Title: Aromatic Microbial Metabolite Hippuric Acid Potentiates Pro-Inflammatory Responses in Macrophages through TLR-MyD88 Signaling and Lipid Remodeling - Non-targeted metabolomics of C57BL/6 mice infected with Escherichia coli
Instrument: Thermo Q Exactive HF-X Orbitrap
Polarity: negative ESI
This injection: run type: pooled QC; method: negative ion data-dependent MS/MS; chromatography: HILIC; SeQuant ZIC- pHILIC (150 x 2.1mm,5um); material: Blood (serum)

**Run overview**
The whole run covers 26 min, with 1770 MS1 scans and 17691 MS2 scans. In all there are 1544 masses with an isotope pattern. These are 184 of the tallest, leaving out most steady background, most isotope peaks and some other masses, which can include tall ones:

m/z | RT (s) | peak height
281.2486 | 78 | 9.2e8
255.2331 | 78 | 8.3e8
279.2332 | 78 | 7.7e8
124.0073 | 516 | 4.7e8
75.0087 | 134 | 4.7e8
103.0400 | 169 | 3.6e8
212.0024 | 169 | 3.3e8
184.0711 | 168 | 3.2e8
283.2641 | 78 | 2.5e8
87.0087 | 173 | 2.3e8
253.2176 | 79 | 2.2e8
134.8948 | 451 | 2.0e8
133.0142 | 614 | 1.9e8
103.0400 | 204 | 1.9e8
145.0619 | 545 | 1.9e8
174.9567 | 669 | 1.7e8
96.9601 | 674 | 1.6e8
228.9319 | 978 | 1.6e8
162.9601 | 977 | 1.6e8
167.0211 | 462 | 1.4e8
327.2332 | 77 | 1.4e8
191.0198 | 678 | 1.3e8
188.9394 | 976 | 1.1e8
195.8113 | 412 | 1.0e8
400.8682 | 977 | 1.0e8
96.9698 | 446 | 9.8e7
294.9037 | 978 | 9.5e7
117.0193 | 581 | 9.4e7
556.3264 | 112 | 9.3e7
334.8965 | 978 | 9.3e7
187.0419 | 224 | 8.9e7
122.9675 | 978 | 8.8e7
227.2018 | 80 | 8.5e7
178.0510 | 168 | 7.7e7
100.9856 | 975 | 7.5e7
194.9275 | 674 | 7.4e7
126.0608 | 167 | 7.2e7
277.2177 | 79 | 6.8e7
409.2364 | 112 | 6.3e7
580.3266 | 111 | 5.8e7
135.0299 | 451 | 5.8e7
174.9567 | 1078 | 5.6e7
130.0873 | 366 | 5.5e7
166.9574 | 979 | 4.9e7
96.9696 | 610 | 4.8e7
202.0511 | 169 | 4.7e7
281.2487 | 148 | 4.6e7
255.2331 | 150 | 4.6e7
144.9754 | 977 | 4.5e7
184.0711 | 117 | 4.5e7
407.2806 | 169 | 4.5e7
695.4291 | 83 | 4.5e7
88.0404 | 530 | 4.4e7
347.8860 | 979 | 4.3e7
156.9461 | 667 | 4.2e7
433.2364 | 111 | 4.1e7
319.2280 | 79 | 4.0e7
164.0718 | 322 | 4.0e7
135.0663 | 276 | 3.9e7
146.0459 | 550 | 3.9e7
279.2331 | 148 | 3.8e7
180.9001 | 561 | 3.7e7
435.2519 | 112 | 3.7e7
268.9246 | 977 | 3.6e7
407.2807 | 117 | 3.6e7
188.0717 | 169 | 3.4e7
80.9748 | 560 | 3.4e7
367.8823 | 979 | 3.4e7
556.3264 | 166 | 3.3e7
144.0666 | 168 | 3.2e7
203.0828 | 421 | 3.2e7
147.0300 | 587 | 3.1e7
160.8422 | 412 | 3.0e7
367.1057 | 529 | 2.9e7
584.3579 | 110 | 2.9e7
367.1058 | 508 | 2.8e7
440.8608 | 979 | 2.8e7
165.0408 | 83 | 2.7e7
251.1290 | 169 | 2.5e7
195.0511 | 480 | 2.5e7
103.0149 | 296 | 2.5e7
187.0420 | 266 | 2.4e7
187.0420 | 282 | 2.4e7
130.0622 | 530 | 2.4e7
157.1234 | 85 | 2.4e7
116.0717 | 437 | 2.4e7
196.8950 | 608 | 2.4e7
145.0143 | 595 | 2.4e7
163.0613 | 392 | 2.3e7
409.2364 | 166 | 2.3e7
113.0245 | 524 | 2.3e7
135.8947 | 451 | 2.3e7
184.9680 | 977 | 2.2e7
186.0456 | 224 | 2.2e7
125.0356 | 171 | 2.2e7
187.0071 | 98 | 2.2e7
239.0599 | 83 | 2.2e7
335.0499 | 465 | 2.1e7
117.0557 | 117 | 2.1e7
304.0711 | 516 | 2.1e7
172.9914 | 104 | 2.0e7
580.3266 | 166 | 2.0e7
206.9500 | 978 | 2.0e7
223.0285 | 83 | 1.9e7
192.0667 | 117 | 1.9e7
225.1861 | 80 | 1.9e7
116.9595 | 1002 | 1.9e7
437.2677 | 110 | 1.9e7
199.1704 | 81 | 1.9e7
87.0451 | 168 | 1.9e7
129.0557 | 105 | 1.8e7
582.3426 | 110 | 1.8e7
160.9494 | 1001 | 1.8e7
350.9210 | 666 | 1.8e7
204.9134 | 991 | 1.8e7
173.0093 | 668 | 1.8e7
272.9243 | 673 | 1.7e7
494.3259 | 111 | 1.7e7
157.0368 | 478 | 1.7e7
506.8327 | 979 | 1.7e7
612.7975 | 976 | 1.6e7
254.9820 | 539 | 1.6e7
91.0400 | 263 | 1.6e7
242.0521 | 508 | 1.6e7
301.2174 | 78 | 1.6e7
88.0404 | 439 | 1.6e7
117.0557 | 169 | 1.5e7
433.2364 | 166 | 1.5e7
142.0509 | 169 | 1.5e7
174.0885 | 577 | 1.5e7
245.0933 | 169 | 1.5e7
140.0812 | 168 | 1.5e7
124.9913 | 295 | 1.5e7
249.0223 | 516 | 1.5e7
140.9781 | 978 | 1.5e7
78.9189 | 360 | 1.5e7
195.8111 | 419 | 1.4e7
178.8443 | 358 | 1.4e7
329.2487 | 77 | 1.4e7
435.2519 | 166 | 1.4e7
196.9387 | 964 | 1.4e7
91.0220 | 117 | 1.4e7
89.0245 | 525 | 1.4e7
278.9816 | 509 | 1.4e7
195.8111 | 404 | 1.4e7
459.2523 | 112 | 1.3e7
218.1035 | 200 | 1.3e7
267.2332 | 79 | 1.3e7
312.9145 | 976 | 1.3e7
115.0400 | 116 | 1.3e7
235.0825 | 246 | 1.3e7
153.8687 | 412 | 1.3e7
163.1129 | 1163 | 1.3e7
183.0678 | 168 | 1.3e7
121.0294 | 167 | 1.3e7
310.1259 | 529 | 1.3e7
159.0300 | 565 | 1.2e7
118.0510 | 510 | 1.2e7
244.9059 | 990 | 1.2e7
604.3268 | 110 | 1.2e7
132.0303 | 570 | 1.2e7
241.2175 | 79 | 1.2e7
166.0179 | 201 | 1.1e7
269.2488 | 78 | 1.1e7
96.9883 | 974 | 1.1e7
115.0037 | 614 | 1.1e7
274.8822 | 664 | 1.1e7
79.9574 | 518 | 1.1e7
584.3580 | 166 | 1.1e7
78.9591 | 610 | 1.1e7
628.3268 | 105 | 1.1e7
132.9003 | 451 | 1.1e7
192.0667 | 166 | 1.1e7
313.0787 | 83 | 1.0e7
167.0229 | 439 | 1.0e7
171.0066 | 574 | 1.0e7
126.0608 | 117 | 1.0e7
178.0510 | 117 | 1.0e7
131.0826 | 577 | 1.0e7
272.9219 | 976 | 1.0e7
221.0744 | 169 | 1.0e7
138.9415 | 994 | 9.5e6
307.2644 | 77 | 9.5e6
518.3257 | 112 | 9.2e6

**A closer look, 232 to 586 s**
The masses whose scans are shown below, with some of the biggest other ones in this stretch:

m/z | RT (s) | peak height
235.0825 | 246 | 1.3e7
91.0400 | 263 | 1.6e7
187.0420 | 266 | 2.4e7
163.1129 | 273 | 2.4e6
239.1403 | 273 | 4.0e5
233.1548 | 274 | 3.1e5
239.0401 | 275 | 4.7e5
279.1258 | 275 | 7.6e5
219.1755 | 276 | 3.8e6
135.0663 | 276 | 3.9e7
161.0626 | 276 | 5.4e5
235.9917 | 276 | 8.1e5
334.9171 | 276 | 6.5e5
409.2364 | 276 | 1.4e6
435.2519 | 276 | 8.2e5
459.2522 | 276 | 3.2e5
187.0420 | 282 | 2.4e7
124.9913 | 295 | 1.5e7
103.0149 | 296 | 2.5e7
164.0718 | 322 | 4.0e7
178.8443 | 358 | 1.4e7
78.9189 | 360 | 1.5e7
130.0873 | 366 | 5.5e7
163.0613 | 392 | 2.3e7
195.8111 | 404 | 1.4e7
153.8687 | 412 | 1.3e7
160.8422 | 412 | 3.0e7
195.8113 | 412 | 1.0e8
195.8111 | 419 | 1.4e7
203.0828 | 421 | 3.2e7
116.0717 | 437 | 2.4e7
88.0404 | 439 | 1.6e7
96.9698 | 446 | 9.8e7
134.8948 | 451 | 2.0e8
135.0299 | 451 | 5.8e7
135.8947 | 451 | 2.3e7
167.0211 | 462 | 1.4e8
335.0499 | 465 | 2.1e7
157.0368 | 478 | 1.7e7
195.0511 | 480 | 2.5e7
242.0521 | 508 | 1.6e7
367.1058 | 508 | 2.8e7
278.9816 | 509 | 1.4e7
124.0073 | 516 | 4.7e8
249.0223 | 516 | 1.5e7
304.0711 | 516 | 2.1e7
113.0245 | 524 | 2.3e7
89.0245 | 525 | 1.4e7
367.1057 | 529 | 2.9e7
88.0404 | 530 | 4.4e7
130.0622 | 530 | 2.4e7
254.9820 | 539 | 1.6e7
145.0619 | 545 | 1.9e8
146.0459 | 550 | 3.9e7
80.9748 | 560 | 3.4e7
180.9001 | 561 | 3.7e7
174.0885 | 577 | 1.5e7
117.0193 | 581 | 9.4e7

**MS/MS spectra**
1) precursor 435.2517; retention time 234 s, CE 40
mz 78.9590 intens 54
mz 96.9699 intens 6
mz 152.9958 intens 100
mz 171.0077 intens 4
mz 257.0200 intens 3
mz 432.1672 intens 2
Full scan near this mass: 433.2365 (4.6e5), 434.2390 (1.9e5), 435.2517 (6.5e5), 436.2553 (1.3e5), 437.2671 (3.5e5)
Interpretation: C21H40O7P-; most likely C21H41O7P as [M-H]-. No structure assigned. Estimated probability 1.00.
Peak formulas, by exact mass:
152.9958: C3H6O5P-
96.9699: H2O4P-
78.9590: O3P-

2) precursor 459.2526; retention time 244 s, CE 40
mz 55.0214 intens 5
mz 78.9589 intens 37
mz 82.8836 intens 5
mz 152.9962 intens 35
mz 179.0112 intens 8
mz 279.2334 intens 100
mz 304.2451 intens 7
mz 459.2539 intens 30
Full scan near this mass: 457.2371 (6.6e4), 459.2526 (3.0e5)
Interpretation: Tentative composition C23H40O7P-. Estimated probability 0.50.
Peak formulas, by exact mass:
459.2539: C23H40O7P- precursor
279.2334: C18H31O2-
179.0112: C5H8O5P-
152.9962: C3H6O5P-
78.9589: O3P-

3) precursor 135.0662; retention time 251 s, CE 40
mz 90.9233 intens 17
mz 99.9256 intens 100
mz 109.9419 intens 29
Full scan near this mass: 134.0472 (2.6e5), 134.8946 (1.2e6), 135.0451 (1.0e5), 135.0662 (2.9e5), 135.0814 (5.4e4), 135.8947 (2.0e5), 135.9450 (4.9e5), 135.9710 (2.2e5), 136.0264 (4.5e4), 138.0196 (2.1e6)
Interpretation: Composition C5H11O4-; not identified further. A better scan would help confirm this. The spectrum may be mixed.

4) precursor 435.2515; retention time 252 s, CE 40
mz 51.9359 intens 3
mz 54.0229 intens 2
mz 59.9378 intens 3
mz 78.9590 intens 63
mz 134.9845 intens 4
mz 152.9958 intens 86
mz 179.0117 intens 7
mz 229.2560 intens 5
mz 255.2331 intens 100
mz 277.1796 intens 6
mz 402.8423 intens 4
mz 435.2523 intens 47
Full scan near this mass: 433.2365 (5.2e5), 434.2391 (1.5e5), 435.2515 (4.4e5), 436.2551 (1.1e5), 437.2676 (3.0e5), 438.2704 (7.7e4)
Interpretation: C21H40O7P-; most likely C21H41O7P as [M-H]-. No structure assigned. Estimated probability 0.98. Class: Glycerophospholipids.
Peak formulas, by exact mass:
435.2523: C21H40O7P- precursor
255.2331: C16H31O2-
179.0117: C5H8O5P-
152.9958: C3H6O5P-
78.9590: O3P-

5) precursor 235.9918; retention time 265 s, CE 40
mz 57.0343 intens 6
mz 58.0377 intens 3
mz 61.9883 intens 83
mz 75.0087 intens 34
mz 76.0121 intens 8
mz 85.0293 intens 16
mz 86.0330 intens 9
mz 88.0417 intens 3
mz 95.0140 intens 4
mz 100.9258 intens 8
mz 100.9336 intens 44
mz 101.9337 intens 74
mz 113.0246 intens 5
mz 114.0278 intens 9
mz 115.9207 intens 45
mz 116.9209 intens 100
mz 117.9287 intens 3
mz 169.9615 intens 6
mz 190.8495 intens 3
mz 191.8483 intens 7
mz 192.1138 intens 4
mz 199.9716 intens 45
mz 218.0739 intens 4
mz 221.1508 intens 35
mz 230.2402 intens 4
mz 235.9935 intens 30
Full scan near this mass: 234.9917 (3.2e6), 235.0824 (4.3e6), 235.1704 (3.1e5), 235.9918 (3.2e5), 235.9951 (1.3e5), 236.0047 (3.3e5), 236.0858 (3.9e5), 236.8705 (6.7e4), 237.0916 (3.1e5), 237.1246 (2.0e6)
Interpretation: Likely inorganic or metal-containing ion. Estimated probability 0.80. The spectrum may be mixed.

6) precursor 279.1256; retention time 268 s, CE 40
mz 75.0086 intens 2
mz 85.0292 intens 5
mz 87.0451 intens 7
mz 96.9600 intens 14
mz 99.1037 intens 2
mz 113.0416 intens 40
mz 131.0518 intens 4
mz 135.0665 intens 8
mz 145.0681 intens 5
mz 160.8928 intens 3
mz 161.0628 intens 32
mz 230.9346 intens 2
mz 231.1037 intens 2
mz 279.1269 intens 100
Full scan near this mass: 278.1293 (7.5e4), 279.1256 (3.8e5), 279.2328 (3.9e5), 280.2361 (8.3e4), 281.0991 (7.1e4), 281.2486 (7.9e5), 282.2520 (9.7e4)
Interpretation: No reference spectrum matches. No confident formula. The spectrum may be mixed.

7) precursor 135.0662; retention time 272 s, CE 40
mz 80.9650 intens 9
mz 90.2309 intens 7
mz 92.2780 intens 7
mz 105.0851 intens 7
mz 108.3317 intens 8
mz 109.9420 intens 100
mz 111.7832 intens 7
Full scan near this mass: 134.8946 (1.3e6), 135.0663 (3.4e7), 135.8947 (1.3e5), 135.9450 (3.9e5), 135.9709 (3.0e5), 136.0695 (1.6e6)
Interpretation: Tentative composition C5H11O4-. Much of the strong signal is not assigned to this ion.

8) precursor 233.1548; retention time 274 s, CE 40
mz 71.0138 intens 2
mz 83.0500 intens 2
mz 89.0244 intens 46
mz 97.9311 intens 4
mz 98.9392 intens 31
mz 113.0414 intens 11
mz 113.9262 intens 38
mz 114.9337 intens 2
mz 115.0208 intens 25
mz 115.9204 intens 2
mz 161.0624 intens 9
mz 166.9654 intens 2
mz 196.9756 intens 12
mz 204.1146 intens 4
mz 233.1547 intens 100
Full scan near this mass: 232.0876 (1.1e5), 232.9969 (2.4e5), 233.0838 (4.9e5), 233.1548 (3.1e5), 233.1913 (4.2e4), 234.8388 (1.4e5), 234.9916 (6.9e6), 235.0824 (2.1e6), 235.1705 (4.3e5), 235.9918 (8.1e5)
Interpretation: Tentative composition C15H21O2-. The spectrum may be mixed.

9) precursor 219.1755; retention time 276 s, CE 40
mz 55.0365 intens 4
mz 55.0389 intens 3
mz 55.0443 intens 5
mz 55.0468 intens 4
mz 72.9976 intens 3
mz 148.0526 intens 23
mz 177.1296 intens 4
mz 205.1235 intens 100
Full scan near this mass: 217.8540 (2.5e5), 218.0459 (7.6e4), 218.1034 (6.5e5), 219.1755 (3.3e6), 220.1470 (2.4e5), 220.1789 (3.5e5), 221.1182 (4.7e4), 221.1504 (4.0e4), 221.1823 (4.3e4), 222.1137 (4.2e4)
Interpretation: Tentative composition C15H23O-. Much of the strong signal is not assigned to this ion.

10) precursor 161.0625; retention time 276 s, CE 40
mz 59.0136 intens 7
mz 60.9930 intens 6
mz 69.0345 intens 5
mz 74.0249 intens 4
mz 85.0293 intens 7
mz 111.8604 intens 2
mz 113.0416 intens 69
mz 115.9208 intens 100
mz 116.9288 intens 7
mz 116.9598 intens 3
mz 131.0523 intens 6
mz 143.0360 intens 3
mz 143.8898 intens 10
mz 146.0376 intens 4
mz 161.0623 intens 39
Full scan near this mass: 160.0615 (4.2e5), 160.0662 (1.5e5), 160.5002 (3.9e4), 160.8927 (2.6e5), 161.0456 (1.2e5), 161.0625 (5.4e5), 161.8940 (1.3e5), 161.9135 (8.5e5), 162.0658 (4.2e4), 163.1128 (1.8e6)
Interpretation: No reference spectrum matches. No confident formula.

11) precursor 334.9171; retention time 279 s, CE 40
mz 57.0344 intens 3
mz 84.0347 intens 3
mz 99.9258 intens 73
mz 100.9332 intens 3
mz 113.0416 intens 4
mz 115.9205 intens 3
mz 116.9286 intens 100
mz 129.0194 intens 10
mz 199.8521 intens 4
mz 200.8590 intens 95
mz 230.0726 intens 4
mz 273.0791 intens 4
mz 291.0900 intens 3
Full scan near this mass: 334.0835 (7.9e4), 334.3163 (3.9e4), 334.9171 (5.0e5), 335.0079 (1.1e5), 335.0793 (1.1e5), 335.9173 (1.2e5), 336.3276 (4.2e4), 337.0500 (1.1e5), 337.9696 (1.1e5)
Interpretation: Likely inorganic or metal-containing ion. Estimated probability 0.80.

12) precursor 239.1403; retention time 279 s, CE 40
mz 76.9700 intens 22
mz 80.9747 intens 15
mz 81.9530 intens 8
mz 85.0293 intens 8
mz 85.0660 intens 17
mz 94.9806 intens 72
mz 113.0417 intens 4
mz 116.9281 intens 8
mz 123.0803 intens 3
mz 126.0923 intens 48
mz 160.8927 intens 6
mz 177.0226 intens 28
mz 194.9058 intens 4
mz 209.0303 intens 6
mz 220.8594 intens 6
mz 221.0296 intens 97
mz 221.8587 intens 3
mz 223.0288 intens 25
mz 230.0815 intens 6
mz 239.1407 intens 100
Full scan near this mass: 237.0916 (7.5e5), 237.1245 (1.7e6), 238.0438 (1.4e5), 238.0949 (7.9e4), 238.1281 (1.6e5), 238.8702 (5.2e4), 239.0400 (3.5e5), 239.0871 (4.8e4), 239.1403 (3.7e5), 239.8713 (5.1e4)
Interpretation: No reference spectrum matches. No confident formula. The spectrum may be mixed.

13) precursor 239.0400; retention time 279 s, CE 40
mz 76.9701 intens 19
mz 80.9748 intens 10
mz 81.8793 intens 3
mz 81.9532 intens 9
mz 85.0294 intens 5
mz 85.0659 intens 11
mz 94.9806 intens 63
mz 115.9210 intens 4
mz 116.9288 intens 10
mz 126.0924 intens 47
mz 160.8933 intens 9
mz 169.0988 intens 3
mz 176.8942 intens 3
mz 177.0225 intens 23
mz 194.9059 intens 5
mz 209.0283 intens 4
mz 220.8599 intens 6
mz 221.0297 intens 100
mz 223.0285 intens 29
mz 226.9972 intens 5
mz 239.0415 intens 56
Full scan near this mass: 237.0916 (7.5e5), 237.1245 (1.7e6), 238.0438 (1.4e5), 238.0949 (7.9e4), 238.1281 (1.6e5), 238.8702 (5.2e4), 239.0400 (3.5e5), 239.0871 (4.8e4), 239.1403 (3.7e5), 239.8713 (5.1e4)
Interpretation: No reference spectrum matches. No confident formula. Precursor loses H2O to 221.0297. The spectrum may be mixed.

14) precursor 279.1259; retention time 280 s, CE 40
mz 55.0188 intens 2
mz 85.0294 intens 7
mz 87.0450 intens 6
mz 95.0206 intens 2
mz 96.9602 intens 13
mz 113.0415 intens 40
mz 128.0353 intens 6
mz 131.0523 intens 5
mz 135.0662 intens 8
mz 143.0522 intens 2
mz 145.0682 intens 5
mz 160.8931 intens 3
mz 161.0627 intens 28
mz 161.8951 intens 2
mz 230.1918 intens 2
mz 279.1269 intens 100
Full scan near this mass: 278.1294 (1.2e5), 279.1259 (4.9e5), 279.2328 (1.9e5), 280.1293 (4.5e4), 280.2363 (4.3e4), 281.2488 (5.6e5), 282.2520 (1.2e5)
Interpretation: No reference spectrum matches. No confident formula.

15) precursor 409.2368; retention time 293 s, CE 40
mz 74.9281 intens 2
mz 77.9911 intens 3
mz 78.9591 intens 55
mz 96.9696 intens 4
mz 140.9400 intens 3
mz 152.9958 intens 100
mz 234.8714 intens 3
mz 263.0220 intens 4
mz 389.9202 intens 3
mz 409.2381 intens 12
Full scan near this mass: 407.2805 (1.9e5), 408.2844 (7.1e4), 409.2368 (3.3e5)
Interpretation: Likely the lipid LPA 16:0 (C19H39O7P, [M-H]-). Estimated probability 0.84.
Peak formulas, by exact mass:
409.2381: C19H38O7P- precursor
152.9958: C3H6O5P-
78.9591: O3P-

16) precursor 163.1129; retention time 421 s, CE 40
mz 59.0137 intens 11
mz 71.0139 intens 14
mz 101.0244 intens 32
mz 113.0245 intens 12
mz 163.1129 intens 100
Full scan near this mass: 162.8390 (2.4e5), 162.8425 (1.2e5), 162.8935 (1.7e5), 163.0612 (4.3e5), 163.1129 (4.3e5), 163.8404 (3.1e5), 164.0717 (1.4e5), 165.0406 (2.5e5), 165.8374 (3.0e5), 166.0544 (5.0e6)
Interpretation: Tentative composition C11H15O-. The spectrum may be mixed.

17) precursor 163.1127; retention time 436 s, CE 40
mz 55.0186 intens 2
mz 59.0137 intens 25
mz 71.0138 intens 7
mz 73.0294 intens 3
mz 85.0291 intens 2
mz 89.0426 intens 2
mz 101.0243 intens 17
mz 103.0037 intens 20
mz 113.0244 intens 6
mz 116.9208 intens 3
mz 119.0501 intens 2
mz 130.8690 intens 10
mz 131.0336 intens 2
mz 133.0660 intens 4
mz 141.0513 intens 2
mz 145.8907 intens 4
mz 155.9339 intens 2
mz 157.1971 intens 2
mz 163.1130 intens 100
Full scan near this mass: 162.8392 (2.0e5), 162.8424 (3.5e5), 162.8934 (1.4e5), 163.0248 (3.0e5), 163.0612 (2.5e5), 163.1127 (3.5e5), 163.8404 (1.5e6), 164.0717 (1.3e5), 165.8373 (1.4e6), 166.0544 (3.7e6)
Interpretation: C11H15O-; most likely C11H16O as [M-H]-. No structure assigned. The spectrum may be mixed.

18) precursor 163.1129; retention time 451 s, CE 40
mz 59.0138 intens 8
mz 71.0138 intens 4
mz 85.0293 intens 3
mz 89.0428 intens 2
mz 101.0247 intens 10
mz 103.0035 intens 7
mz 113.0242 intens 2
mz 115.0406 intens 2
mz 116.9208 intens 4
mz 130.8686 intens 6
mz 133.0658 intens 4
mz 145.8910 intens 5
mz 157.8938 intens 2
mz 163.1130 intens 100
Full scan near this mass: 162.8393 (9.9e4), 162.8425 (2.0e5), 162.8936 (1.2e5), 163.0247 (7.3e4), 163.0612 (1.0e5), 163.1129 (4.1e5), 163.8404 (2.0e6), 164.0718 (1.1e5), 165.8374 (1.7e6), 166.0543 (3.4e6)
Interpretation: C11H15O-; most likely C11H16O as [M-H]-. No structure assigned. The spectrum may be mixed.

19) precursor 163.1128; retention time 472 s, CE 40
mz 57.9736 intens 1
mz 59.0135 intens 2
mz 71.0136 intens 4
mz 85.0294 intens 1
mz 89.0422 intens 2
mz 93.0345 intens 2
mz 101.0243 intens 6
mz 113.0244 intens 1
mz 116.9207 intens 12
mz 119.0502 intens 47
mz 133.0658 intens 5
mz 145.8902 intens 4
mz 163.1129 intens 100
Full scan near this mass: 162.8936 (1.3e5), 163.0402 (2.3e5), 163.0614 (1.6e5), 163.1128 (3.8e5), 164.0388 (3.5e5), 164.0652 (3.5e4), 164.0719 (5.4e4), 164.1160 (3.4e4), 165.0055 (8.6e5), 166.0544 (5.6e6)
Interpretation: C11H15O-; most likely C11H16O as [M-H]-. No structure assigned. Estimated probability 0.89. The spectrum may be mixed.
Peak formulas, by exact mass:
163.1129: C11H15O- precursor
133.0658: C9H9O- (loss of C2H6)
119.0502: C8H7O- (loss of C3H8)
93.0345: C6H5O- (loss of C5H10)

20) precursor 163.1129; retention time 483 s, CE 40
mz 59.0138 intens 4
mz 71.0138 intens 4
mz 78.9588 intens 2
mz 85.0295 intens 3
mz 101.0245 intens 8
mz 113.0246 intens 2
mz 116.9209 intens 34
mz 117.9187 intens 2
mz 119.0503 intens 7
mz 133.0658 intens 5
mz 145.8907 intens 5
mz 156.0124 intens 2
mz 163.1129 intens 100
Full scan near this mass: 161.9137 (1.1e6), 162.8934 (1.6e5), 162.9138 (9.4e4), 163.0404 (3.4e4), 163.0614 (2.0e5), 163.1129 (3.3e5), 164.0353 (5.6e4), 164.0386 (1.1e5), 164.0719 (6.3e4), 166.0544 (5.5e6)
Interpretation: C11H15O-; most likely C11H16O as [M-H]-. No structure assigned. The spectrum may be mixed.

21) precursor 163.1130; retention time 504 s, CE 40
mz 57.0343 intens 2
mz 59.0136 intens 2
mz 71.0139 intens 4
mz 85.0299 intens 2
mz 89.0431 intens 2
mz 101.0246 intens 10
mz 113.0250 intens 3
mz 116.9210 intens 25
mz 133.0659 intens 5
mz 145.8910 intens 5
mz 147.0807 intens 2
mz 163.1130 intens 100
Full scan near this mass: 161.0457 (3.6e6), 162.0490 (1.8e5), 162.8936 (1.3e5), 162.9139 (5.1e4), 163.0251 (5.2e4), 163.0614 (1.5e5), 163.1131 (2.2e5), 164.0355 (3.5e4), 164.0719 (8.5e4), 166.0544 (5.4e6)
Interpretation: C11H15O-; most likely C11H16O as [M-H]-. No structure assigned. The spectrum may be mixed.

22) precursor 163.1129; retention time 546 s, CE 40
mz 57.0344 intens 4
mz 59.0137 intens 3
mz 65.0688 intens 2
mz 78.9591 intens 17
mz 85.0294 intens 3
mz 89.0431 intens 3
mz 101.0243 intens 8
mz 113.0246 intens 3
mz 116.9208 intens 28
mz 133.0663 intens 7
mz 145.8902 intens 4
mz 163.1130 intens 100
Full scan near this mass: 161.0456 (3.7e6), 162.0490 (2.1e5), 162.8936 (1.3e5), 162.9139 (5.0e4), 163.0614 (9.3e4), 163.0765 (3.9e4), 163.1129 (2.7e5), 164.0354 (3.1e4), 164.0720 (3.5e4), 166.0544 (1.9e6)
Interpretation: Tentative composition C11H15O-. The spectrum may be mixed.

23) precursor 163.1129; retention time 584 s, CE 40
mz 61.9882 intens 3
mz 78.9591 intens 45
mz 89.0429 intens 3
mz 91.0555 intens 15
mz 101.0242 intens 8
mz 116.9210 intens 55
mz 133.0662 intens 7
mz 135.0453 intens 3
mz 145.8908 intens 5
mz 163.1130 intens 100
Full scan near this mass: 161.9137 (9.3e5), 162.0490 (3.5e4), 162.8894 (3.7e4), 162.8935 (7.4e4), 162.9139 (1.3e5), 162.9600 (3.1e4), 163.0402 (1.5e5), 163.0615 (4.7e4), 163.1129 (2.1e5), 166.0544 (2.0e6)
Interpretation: Tentative composition C11H15O-. The spectrum may be mixed.

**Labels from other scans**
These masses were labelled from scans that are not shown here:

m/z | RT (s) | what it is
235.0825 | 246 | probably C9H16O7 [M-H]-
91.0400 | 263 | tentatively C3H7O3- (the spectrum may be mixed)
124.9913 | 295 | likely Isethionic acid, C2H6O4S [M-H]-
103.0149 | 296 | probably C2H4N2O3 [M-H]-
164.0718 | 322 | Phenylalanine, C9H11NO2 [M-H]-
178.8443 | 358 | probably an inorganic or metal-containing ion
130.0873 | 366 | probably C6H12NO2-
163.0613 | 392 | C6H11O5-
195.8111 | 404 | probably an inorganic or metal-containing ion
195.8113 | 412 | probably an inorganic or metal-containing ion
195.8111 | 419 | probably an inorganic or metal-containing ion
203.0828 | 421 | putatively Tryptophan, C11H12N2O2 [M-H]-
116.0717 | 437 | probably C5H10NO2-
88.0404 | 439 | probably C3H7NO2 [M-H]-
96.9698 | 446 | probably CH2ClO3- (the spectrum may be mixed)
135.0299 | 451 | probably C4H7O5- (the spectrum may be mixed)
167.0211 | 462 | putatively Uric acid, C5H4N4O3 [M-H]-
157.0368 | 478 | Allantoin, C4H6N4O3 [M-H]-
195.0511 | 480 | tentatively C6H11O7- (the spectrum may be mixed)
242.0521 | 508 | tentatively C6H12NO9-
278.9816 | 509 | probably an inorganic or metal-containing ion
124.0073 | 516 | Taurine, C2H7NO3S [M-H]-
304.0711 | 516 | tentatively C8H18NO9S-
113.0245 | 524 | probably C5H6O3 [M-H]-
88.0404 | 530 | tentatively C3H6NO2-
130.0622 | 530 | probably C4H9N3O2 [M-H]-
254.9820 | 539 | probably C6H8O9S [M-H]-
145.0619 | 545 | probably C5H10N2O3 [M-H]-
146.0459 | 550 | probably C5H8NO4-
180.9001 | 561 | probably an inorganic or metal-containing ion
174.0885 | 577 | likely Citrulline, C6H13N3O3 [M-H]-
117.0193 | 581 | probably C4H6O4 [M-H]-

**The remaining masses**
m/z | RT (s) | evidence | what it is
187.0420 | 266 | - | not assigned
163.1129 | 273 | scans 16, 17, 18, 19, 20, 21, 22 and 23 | probably C11H16O [M-H]- (the spectrum may be mixed)
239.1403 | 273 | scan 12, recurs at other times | not assigned (perhaps background, or a peak's tail)
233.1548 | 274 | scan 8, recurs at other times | tentatively C15H21O2- (the spectrum may be mixed) (perhaps background, or a peak's tail)
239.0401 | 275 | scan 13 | not assigned
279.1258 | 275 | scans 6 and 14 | not assigned
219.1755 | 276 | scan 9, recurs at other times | tentatively C15H23O- (the spectrum may be mixed) (perhaps background, or a peak's tail)
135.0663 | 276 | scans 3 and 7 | probably C5H11O4- (the spectrum may be mixed)
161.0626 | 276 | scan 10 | not assigned
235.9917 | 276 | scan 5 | probably an inorganic or metal-containing ion
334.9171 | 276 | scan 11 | probably an inorganic or metal-containing ion
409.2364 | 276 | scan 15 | likely LPA 16:0, C19H39O7P [M-H]-
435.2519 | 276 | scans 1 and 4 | probably C21H41O7P [M-H]-
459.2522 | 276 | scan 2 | tentatively C23H40O7P-
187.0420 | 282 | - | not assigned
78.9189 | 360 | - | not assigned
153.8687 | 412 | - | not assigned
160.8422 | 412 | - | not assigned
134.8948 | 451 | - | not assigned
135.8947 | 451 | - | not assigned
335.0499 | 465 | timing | probably [2M-H]- of the molecule that gives 167.0211 (putatively Uric acid)
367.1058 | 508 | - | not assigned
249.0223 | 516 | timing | probably [2M-H]- of the molecule that gives 124.0073 (Taurine)
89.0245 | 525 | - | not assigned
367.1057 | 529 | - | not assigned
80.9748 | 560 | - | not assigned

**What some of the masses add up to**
- At 462 s, 2 masses probably come from one molecule, putatively Uric acid (C5H4N4O3): 167.0211 [M-H]- and 335.0499 [2M-H]-.
- At 516 s, 2 masses probably come from one molecule, Taurine (C2H7NO3S): 124.0073 [M-H]- and 249.0223 [2M-H]-.